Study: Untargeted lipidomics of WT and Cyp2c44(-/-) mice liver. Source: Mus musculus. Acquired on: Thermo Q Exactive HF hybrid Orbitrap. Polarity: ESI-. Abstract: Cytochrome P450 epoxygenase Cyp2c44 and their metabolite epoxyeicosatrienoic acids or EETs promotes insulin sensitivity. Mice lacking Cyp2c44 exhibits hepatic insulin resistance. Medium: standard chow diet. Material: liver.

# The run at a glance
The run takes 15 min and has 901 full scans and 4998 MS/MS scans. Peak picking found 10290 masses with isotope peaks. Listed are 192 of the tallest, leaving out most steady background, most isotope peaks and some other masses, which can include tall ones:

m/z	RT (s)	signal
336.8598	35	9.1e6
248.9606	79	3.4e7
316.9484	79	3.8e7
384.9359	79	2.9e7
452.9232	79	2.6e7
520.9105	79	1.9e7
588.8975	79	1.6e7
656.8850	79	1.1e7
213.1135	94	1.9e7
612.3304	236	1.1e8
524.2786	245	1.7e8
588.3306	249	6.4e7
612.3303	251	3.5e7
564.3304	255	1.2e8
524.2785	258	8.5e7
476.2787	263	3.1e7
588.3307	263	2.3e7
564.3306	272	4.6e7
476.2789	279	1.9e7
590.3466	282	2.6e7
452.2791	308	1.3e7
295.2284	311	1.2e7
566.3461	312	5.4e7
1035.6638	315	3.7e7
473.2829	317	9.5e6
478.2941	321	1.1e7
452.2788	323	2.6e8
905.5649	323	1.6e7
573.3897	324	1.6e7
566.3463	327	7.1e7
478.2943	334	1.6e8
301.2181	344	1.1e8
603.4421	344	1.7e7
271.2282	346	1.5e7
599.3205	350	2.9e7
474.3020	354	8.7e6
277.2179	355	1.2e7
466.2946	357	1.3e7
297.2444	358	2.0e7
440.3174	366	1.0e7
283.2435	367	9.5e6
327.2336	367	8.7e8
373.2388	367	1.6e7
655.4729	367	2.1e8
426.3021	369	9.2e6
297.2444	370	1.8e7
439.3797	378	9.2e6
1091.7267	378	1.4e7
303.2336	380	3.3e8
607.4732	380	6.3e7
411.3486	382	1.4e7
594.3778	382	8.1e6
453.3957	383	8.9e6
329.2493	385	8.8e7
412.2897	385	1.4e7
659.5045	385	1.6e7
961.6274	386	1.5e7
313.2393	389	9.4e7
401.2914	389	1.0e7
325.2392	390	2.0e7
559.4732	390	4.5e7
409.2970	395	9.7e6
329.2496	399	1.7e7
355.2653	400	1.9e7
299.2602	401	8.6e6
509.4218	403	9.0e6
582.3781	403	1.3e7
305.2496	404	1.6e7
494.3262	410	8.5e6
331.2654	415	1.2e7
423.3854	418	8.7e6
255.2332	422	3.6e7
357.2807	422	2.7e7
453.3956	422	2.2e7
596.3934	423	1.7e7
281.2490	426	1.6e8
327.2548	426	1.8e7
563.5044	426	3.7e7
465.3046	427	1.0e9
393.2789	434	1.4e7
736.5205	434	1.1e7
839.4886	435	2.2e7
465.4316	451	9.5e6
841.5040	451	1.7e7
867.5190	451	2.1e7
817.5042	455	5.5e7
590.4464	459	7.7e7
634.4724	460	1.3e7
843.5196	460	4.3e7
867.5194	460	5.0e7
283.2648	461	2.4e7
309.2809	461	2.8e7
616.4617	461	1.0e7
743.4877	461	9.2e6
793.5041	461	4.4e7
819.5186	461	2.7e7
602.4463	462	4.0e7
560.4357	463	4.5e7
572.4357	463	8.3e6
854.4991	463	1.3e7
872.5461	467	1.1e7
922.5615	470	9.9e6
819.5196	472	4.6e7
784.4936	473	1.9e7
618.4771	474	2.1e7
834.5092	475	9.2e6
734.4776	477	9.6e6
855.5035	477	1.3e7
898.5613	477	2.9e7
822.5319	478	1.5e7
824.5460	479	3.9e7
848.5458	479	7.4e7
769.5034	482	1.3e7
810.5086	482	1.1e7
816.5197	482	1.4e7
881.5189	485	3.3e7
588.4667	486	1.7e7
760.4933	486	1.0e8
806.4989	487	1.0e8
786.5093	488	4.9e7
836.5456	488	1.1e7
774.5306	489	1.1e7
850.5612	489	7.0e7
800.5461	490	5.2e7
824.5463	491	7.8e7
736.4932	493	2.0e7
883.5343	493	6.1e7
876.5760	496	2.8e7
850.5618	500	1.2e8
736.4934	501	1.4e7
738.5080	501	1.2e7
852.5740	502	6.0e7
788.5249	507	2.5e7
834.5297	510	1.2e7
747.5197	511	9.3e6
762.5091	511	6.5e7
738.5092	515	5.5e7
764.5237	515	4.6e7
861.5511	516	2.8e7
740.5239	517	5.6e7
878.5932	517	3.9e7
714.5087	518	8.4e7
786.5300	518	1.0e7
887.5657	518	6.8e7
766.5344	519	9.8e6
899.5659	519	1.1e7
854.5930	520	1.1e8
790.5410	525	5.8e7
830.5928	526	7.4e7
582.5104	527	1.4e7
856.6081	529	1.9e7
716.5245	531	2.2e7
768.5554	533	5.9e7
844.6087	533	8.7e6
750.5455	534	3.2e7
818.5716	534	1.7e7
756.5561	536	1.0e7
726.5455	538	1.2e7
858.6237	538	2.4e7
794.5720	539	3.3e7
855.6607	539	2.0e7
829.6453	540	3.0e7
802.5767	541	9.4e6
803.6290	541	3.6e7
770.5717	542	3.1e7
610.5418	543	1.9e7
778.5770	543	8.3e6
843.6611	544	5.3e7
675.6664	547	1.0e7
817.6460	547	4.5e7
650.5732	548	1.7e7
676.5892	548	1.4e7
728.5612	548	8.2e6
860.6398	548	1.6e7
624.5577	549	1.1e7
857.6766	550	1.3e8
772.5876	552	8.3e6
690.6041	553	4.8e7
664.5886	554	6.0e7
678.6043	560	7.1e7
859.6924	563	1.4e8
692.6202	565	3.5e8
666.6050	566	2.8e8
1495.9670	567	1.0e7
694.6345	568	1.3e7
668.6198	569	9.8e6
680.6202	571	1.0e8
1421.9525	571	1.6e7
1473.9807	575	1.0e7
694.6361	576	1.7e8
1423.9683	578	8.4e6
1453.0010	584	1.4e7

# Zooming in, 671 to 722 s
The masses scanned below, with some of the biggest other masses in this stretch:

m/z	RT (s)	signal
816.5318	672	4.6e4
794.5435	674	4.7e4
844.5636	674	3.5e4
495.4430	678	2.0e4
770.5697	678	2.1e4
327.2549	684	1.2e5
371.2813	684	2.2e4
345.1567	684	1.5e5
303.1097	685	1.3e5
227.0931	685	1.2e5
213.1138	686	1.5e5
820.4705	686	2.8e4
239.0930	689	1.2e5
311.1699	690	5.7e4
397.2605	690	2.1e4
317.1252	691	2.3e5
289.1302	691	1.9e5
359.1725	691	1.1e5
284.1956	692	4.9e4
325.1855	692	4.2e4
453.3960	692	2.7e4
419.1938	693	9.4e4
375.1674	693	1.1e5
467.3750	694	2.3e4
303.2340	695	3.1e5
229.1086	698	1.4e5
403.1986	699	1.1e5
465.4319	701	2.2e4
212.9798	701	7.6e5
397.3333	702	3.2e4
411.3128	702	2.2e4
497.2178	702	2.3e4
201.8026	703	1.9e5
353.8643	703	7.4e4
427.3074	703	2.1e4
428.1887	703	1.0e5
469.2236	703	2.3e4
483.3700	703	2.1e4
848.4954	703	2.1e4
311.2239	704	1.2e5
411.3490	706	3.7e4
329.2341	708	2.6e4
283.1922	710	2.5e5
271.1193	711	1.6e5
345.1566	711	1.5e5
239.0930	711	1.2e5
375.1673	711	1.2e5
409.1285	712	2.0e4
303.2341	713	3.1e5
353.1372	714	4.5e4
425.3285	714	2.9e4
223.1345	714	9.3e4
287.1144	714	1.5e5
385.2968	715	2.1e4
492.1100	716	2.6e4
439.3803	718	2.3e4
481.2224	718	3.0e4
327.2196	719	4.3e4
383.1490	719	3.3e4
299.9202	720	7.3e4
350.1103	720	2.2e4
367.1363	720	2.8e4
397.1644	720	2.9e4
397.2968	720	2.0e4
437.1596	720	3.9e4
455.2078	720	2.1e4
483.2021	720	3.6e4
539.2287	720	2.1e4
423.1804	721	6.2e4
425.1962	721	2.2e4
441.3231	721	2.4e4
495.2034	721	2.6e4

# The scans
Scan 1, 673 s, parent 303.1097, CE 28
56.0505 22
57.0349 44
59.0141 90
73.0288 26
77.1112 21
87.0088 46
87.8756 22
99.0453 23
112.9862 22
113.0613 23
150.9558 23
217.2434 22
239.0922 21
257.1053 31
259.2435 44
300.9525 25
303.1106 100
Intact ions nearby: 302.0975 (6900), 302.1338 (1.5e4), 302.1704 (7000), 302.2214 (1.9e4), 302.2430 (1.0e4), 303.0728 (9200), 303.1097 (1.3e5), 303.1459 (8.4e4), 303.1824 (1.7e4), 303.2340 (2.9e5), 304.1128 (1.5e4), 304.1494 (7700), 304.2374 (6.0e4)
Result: Ion formula C13H19O8-; adduct and structure open. Another ion of the same compound would help confirm this.
Assigned peaks:
- m/z 303.1106 C13H19O8- (precursor)
- m/z 239.0922 C12H15O5- loss of CH2O2 + H2O
- m/z 113.0613 C6H9O2- loss of C7H10O6
- m/z 99.0453 C5H7O2-
- m/z 87.0088 C3H3O3-
- m/z 73.0288 C3H5O2-
- m/z 59.0141 C2H3O2-
- m/z 57.0349 C3H5O-

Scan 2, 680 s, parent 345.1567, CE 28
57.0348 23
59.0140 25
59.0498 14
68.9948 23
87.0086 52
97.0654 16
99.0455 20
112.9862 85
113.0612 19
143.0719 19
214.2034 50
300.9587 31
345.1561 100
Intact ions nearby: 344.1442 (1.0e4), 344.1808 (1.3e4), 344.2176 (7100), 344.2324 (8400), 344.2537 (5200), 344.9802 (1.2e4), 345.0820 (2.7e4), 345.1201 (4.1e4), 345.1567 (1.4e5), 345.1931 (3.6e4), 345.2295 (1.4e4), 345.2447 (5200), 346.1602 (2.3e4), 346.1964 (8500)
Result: Reads as magnesium adduct ion (MgC15H28NO4Cl-). The spectrum may be mixed.

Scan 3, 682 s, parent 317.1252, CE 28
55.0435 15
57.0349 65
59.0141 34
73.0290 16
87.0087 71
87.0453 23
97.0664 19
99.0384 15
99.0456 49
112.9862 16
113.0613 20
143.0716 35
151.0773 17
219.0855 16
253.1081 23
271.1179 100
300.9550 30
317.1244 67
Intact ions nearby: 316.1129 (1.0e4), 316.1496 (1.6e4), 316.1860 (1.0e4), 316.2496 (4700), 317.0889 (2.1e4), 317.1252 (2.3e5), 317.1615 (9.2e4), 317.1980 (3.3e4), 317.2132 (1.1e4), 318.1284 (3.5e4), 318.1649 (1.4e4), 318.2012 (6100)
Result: Ion formula C14H21O8-; adduct and structure open.
Assigned peaks:
- m/z 317.1244 C14H21O8- (precursor)
- m/z 253.1081 C13H17O5- loss of CH2O2 + H2O
- m/z 151.0773 C9H11O2- loss of C5H10O6
- m/z 143.0716 C7H11O3- loss of C7H10O5
- m/z 113.0613 C6H9O2-
- m/z 99.0456 C5H7O2-
- m/z 97.0664 C6H9O-
- m/z 87.0453 C4H7O2-
- m/z 87.0087 C3H3O3-
- m/z 73.0290 C3H5O2-
- m/z 59.0141 C2H3O2-
- m/z 57.0349 C3H5O-

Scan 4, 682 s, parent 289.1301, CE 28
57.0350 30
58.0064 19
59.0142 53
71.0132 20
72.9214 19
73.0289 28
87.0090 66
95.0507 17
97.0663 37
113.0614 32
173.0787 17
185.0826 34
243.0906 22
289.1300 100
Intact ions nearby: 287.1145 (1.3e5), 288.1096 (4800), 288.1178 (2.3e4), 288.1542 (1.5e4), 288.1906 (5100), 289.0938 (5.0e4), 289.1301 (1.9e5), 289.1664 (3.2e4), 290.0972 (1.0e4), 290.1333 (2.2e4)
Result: Ion formula probably C13H21O7-.
Assigned peaks:
- m/z 289.1300 C13H21O7- (precursor)
- m/z 185.0826 C9H13O4- loss of C4H8O3
- m/z 113.0614 C6H9O2- loss of C7H12O5
- m/z 97.0663 C6H9O- loss of C7H12O6
- m/z 95.0507 C6H7O- loss of C7H14O6
- m/z 87.0090 C3H3O3-
- m/z 73.0289 C3H5O2-
- m/z 71.0132 C3H3O2-
- m/z 59.0142 C2H3O2-
- m/z 57.0350 C3H5O-

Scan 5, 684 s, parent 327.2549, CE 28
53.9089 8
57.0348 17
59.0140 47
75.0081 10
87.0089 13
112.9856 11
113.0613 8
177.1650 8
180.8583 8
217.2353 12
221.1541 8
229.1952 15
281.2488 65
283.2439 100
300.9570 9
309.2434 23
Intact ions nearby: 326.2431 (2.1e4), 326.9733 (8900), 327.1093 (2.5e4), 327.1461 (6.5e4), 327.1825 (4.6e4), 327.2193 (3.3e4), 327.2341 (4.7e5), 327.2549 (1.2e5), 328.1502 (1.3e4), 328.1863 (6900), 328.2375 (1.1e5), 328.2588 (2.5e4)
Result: Ion formula C19H35O4-; adduct and structure open. The spectrum may be mixed.
Assigned peaks:
- m/z 309.2434 C19H33O3- loss of H2O
- m/z 281.2488 C18H33O2- loss of CH2O2
- m/z 177.1650 C13H21- loss of C6H14O4
- m/z 113.0613 C6H9O2-
- m/z 87.0089 C3H3O3-
- m/z 75.0081 C2H3O3-
- m/z 59.0140 C2H3O2-
- m/z 57.0348 C3H5O-

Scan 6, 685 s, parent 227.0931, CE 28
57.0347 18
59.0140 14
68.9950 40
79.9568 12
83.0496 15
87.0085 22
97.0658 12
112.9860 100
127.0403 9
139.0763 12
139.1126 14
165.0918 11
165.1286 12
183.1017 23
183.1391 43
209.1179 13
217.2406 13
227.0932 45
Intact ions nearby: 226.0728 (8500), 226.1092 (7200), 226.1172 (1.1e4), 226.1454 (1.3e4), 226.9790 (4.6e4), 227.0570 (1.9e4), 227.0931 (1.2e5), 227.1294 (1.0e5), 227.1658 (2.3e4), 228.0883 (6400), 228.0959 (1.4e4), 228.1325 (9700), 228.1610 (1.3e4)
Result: Ion formula probably C11H15O5-. The spectrum may be mixed.

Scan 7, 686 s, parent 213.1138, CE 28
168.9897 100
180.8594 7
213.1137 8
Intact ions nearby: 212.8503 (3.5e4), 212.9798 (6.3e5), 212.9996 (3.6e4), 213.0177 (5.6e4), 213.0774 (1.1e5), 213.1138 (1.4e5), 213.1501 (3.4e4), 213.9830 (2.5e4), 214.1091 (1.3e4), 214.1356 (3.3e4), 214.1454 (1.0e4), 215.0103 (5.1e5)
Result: Ion formula probably C11H17O4-. The call may need more than this one scan. Some main peaks are unassigned, so the spectrum may be mixed. The spectrum may be mixed.

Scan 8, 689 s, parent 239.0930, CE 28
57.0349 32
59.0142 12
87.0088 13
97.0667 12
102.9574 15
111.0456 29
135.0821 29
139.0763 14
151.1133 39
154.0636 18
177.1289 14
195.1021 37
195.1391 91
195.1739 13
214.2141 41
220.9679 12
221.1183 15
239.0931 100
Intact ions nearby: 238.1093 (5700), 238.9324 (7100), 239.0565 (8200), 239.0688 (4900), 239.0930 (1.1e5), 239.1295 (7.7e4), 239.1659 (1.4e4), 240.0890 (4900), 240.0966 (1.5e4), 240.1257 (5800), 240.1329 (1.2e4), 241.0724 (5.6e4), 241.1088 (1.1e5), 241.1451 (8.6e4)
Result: Likely formula C12H16O5 ([M-H]-, ion C12H15O5-).
Possible structures for C12H16O5 [M-H]- (probability):
- CMPF, CCCc1oc(CCC(=O)O)c(C(=O)O)c1C (28%)
- 3,4-dimethyl-5-carboxyethyl-2-furanpropanoic acid, Cc1c(CCC(=O)O)oc(CCC(=O)O)c1C (4%)
- other (68%)
Assigned peaks:
- m/z 239.0931 C12H15O5- (precursor)
- m/z 195.1021 C11H15O3- loss of CO2
- m/z 154.0636 C8H10O3-•
- m/z 151.1133 C10H15O- loss of C2O4
- m/z 139.0763 C8H11O2- loss of C4H4O3
- m/z 135.0821 C9H11O- loss of C3H4O4
- m/z 111.0456 C6H7O2- loss of C6H8O3
- m/z 97.0667 C6H9O- loss of C6H6O4
- m/z 87.0088 C3H3O3- loss of C9H12O2
- m/z 59.0142 C2H3O2- loss of C10H12O3
- m/z 57.0349 C3H5O- loss of C9H10O4

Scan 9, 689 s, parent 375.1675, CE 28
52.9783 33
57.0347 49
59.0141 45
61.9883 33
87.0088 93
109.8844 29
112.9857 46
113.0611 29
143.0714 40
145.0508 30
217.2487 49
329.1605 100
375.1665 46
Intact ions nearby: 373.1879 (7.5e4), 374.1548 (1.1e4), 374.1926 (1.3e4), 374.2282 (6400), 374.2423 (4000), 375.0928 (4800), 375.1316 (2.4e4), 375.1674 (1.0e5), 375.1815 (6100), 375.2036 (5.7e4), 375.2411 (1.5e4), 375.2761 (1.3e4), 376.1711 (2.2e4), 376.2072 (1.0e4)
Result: Ion formula probably C17H27O9-. A better scan would help confirm this. The spectrum may be mixed.
Assigned peaks:
- m/z 375.1665 C17H27O9- (precursor)
- m/z 329.1605 C16H25O7- loss of CH2O2
- m/z 145.0508 C6H9O4-
- m/z 143.0714 C7H11O3-
- m/z 113.0611 C6H9O2-
- m/z 87.0088 C3H3O3-
- m/z 59.0141 C2H3O2-
- m/z 57.0347 C3H5O-

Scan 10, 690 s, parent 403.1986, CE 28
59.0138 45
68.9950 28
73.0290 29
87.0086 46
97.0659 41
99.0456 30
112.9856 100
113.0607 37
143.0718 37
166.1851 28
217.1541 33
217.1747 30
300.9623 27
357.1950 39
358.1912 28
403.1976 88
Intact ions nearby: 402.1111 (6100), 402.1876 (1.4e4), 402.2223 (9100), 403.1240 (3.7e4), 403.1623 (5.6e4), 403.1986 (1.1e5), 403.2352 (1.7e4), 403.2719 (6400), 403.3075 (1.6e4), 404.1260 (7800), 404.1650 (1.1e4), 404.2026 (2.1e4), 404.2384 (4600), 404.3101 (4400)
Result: Ion formula probably C19H31O9-. The call may need more than this one scan. The spectrum may be mixed.

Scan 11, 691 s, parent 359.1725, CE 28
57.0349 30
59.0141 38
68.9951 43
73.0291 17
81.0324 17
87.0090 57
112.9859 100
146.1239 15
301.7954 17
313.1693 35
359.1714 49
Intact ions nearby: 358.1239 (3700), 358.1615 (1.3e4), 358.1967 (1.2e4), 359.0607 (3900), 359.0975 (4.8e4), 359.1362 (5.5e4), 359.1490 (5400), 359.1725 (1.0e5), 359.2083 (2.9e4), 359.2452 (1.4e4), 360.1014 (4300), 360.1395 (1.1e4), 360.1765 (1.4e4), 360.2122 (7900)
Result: By mass alone: 87.0090 C3H3O3-, 73.0291 C3H5O2-, 59.0141 C2H3O2-, 57.0349 C3H5O-. The spectrum may be mixed.

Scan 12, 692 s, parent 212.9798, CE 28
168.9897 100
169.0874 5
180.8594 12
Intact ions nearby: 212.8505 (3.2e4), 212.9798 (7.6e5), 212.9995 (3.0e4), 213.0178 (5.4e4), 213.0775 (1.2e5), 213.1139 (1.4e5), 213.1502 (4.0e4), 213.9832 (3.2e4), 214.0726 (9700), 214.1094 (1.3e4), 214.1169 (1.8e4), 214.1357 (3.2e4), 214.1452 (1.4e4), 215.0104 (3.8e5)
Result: Tentatively PFBA, O=C(O)C(F)(F)C(F)(F)C(F)(F)F (C4HF7O2, [M-H]-). Likely class: Alkyl halides.
Possible structures for C4HF7O2 [M-H]- (probability):
- PFBA, O=C(O)C(F)(F)C(F)(F)C(F)(F)F (58%)
- other (42%)
Assigned peaks:
- m/z 168.9897 C3F7- loss of CO2

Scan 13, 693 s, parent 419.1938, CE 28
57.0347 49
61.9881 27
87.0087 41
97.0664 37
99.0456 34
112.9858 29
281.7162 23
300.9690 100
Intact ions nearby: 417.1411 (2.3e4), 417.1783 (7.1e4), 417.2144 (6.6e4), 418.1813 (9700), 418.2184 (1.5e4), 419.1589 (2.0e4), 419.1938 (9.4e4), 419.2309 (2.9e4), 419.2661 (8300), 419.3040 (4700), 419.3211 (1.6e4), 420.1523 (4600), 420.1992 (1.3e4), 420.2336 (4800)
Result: By mass alone: 99.0456 C5H7O2-, 97.0664 C6H9O-, 87.0087 C3H3O3-, 57.0347 C3H5O-.

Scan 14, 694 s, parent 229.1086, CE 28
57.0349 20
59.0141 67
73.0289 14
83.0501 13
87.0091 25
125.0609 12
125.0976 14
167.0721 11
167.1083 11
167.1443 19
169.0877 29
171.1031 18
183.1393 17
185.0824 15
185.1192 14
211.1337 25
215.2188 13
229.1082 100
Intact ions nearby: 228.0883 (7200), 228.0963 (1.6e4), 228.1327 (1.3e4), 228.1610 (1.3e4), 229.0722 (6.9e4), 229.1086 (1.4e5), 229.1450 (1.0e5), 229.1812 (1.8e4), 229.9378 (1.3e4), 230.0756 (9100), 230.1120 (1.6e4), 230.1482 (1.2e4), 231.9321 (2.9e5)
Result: Ion formula C11H17O5-; adduct and structure open.
Assigned peaks:
- m/z 229.1082 C11H17O5- (precursor)
- m/z 185.1192 C10H17O3- loss of CO2
- m/z 185.0824 C9H13O4- loss of C2H4O
- m/z 171.1031 C9H15O3- loss of C2H2O2
- m/z 169.0877 C9H13O3- loss of C2H4O2
- m/z 167.1083 C10H15O2- loss of CH2O3
- m/z 167.0721 C9H11O3- loss of C2H6O2
- m/z 125.0976 C8H13O- loss of C3H4O4
- m/z 125.0609 C7H9O2- loss of C4H8O3
- m/z 87.0091 C3H3O3- loss of C8H14O2
- m/z 83.0501 C5H7O- loss of C6H10O4
- m/z 73.0289 C3H5O2- loss of C8H12O3
- m/z 59.0141 C2H3O2- loss of C9H14O3
- m/z 57.0349 C3H5O- loss of C8H12O4

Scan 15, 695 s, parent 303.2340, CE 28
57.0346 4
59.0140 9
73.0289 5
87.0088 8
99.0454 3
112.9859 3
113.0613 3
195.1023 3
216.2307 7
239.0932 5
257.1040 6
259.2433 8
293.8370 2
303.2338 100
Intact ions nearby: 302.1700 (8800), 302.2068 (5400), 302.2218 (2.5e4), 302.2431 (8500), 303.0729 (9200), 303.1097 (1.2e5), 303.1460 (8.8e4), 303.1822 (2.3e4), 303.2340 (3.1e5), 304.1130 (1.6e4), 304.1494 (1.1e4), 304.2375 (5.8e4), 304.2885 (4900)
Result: Ion formula C20H31O2-; adduct and structure open. A better scan would help confirm this.

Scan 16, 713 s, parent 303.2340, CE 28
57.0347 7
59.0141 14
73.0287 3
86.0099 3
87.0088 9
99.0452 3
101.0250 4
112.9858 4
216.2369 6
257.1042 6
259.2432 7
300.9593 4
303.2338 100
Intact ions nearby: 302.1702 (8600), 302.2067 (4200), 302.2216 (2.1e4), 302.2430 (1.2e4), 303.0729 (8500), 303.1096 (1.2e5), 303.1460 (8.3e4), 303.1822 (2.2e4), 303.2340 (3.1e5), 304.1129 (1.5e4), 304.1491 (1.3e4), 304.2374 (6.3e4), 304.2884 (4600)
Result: Tentatively the lipid FA 20:4 (C20H32O2, [M-H]-). A better scan would help confirm this.
Assigned peaks:
- m/z 303.2338 C20H31O2- (precursor)
- m/z 259.2432 C19H31- loss of CO2
- m/z 99.0452 C5H7O2-
- m/z 73.0287 C3H5O2-
- m/z 59.0141 C2H3O2-
- m/z 57.0347 C3H5O-

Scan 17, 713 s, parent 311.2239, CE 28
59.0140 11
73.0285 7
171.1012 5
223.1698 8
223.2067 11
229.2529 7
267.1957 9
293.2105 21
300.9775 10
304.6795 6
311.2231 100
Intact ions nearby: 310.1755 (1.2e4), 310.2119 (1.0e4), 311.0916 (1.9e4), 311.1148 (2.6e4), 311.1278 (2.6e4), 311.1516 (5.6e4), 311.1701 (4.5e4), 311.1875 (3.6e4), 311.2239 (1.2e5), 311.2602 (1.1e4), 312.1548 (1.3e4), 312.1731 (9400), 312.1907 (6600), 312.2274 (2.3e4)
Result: Likely formula C18H32O4 ([M-H]-, ion C18H31O4-). The spectrum may be mixed.

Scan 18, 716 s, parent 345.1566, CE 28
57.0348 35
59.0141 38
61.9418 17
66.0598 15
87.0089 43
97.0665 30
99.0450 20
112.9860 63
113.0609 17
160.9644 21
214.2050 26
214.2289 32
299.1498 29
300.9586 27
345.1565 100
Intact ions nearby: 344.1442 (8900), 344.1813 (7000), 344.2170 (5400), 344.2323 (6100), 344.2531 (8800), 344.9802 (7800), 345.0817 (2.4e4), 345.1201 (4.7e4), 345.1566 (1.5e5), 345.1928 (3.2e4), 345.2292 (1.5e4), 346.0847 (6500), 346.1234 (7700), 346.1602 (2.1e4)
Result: Ion formula probably C16H25O8-. The call may need more than this one scan.
Assigned peaks:
- m/z 345.1565 C16H25O8- (precursor)
- m/z 299.1498 C15H23O6- loss of CH2O2
- m/z 113.0609 C6H9O2-
- m/z 99.0450 C5H7O2-
- m/z 97.0665 C6H9O-
- m/z 87.0089 C3H3O3-
- m/z 59.0141 C2H3O2-
- m/z 57.0348 C3H5O-

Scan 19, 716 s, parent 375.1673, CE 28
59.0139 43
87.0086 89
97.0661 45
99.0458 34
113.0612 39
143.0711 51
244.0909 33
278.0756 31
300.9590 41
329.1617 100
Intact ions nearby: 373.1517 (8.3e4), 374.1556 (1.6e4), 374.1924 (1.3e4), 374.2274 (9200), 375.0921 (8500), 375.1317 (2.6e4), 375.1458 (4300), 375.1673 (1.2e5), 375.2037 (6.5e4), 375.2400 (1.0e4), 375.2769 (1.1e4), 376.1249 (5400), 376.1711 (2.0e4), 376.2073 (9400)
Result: Ion formula probably C17H27O9-. Another ion of the same compound would help confirm this. The spectrum may be mixed.
Assigned peaks:
- m/z 329.1617 C16H25O7- loss of CH2O2
- m/z 143.0711 C7H11O3-
- m/z 113.0612 C6H9O2-
- m/z 99.0458 C5H7O2-
- m/z 97.0661 C6H9O-
- m/z 87.0086 C3H3O3-
- m/z 59.0139 C2H3O2-

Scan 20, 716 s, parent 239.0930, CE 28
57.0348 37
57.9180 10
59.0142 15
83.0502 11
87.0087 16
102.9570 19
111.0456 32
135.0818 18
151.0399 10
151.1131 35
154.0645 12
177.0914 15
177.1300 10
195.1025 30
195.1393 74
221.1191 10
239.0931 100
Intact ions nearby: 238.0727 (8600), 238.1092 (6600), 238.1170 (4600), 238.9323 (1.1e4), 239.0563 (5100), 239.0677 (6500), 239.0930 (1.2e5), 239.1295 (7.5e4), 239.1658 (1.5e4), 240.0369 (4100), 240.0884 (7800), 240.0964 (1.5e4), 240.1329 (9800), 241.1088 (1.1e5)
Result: Likely formula C12H16O5 ([M-H]-, ion C12H15O5-).
Possible structures for C12H16O5 [M-H]- (probability):
- CMPF, CCCc1oc(CCC(=O)O)c(C(=O)O)c1C (29%)
- 3,4-dimethyl-5-carboxyethyl-2-furanpropanoic acid, Cc1c(CCC(=O)O)oc(CCC(=O)O)c1C (4%)
- other (67%)
Assigned peaks:
- m/z 239.0931 C12H15O5- (precursor)
- m/z 195.1025 C11H15O3- loss of CO2
- m/z 177.0914 C11H13O2- loss of CH2O3
- m/z 154.0645 C8H10O3-•
- m/z 151.1131 C10H15O- loss of C2O4
- m/z 151.0399 C8H7O3- loss of C4H8O2
- m/z 135.0818 C9H11O- loss of C3H4O4
- m/z 111.0456 C6H7O2- loss of C6H8O3
- m/z 87.0087 C3H3O3- loss of C9H12O2
- m/z 83.0502 C5H7O- loss of C7H8O4
- m/z 59.0142 C2H3O2- loss of C10H12O3
- m/z 57.0348 C3H5O- loss of C9H10O4

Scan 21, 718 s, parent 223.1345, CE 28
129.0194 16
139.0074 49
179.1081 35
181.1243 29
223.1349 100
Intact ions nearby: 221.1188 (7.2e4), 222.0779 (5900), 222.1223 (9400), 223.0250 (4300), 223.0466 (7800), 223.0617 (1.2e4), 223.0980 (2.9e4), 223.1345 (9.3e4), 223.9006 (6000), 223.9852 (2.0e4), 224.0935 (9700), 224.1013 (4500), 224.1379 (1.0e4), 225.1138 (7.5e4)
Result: Ion formula C13H19O3-; adduct and structure open.

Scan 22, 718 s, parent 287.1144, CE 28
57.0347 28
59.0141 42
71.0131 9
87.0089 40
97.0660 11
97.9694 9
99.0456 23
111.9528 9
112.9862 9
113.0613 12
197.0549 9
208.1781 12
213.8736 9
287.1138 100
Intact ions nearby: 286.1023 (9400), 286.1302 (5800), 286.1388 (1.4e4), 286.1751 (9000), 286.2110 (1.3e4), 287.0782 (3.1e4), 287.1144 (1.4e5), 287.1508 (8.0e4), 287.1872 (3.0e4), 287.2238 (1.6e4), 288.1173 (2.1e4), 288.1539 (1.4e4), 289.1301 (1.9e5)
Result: Ion formula probably C13H19O7-. The spectrum may be mixed.
Assigned peaks:
- m/z 287.1138 C13H19O7- (precursor)
- m/z 113.0613 C6H9O2- loss of C7H10O5
- m/z 99.0456 C5H7O2- loss of C8H12O5
- m/z 97.0660 C6H9O- loss of C7H10O6
- m/z 87.0089 C3H3O3-
- m/z 71.0131 C3H3O2-
- m/z 59.0141 C2H3O2-
- m/z 57.0347 C3H5O-

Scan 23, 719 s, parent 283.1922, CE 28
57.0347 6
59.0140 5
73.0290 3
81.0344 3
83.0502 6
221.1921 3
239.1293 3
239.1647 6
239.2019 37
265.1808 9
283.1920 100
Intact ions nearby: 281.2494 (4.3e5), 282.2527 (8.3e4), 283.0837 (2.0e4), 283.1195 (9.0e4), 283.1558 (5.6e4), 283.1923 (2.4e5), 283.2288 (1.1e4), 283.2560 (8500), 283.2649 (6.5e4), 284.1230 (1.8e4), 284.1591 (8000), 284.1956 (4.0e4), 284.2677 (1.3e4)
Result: Likely formula C16H28O4 ([M-H]-, ion C16H27O4-). The spectrum may be mixed.
Assigned peaks:
- m/z 283.1920 C16H27O4- (precursor)
- m/z 265.1808 C16H25O3- loss of H2O
- m/z 239.2019 C15H27O2- loss of CO2
- m/z 239.1647 C14H23O3- loss of C2H4O
- m/z 239.1293 C13H19O4- loss of C3H8
- m/z 221.1921 C15H25O- loss of CH2O3
- m/z 83.0502 C5H7O-
- m/z 81.0344 C5H5O-
- m/z 73.0290 C3H5O2-
- m/z 59.0140 C2H3O2-
- m/z 57.0347 C3H5O-

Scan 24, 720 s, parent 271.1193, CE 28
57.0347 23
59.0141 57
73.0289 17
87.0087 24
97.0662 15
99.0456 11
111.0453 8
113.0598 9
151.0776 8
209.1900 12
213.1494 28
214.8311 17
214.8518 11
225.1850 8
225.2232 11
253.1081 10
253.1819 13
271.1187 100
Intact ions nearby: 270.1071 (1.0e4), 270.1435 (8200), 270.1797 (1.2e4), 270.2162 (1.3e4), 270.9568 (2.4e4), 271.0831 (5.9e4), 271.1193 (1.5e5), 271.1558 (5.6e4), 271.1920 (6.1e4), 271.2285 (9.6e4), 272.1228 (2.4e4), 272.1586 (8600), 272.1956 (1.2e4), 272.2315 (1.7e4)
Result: Ion formula C13H19O6-; adduct and structure open.
Assigned peaks:
- m/z 271.1187 C13H19O6- (precursor)
- m/z 253.1081 C13H17O5- loss of H2O
- m/z 151.0776 C9H11O2- loss of C4H8O4
- m/z 111.0453 C6H7O2- loss of C7H12O4
- m/z 99.0456 C5H7O2- loss of C8H12O4
- m/z 97.0662 C6H9O- loss of C7H10O5
- m/z 87.0087 C3H3O3- loss of C10H16O3
- m/z 73.0289 C3H5O2- loss of C10H14O4
- m/z 59.0141 C2H3O2-
- m/z 57.0347 C3H5O-

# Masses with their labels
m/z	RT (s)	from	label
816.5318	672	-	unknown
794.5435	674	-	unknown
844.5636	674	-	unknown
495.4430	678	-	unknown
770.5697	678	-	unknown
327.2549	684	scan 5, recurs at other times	C19H35O4- (the spectrum may be mixed) (perhaps background, or a peak's tail)
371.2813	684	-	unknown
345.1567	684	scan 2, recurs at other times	probably a magnesium adduct ion (perhaps background, or a peak's tail)
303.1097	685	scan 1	probably C13H19O8-
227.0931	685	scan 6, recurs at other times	tentatively C11H15O5- (the spectrum may be mixed) (perhaps background, or a peak's tail)
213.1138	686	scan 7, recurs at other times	tentatively C11H17O4- (the spectrum may be mixed) (perhaps background, or a peak's tail)
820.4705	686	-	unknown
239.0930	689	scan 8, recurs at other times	probably C12H16O5 [M-H]- (perhaps background, or a peak's tail)
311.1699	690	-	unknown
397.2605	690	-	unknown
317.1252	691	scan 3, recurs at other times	C14H21O8- (perhaps background, or a peak's tail)
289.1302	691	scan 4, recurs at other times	tentatively C13H21O7- (perhaps background, or a peak's tail)
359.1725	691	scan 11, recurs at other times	unknown (perhaps background, or a peak's tail)
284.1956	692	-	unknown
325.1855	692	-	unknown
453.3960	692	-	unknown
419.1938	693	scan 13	unknown
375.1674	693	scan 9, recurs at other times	tentatively C17H27O9- (the spectrum may be mixed) (perhaps background, or a peak's tail)
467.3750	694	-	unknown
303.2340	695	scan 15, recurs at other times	probably C20H31O2- (perhaps background, or a peak's tail)
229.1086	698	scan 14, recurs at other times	C11H17O5- (perhaps background, or a peak's tail)
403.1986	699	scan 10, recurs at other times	tentatively C19H31O9- (the spectrum may be mixed) (perhaps background, or a peak's tail)
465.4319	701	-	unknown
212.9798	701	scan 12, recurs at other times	tentatively PFBA, C4HF7O2 [M-H]-, usually a lab contaminant (perhaps background, or a peak's tail)
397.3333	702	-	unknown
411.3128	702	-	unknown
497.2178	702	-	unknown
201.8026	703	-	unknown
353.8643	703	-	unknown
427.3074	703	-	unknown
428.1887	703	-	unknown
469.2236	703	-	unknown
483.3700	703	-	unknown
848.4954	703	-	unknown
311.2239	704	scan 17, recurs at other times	probably C18H32O4 [M-H]- (the spectrum may be mixed) (perhaps background, or a peak's tail)
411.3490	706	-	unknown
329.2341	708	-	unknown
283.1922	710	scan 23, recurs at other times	probably C16H28O4 [M-H]- (the spectrum may be mixed) (perhaps background, or a peak's tail)
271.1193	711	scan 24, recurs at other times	C13H19O6- (perhaps background, or a peak's tail)
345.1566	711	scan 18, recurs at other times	tentatively C16H25O8- (perhaps background, or a peak's tail)
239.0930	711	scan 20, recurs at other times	probably C12H16O5 [M-H]- (perhaps background, or a peak's tail)
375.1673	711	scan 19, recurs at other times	tentatively C17H27O9- (the spectrum may be mixed) (perhaps background, or a peak's tail)
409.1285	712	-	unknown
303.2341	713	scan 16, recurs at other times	tentatively FA 20:4, C20H32O2 [M-H]- (perhaps background, or a peak's tail)
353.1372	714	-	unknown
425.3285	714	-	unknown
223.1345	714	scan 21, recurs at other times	probably C13H19O3- (perhaps background, or a peak's tail)
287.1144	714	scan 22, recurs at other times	tentatively C13H19O7- (the spectrum may be mixed) (perhaps background, or a peak's tail)
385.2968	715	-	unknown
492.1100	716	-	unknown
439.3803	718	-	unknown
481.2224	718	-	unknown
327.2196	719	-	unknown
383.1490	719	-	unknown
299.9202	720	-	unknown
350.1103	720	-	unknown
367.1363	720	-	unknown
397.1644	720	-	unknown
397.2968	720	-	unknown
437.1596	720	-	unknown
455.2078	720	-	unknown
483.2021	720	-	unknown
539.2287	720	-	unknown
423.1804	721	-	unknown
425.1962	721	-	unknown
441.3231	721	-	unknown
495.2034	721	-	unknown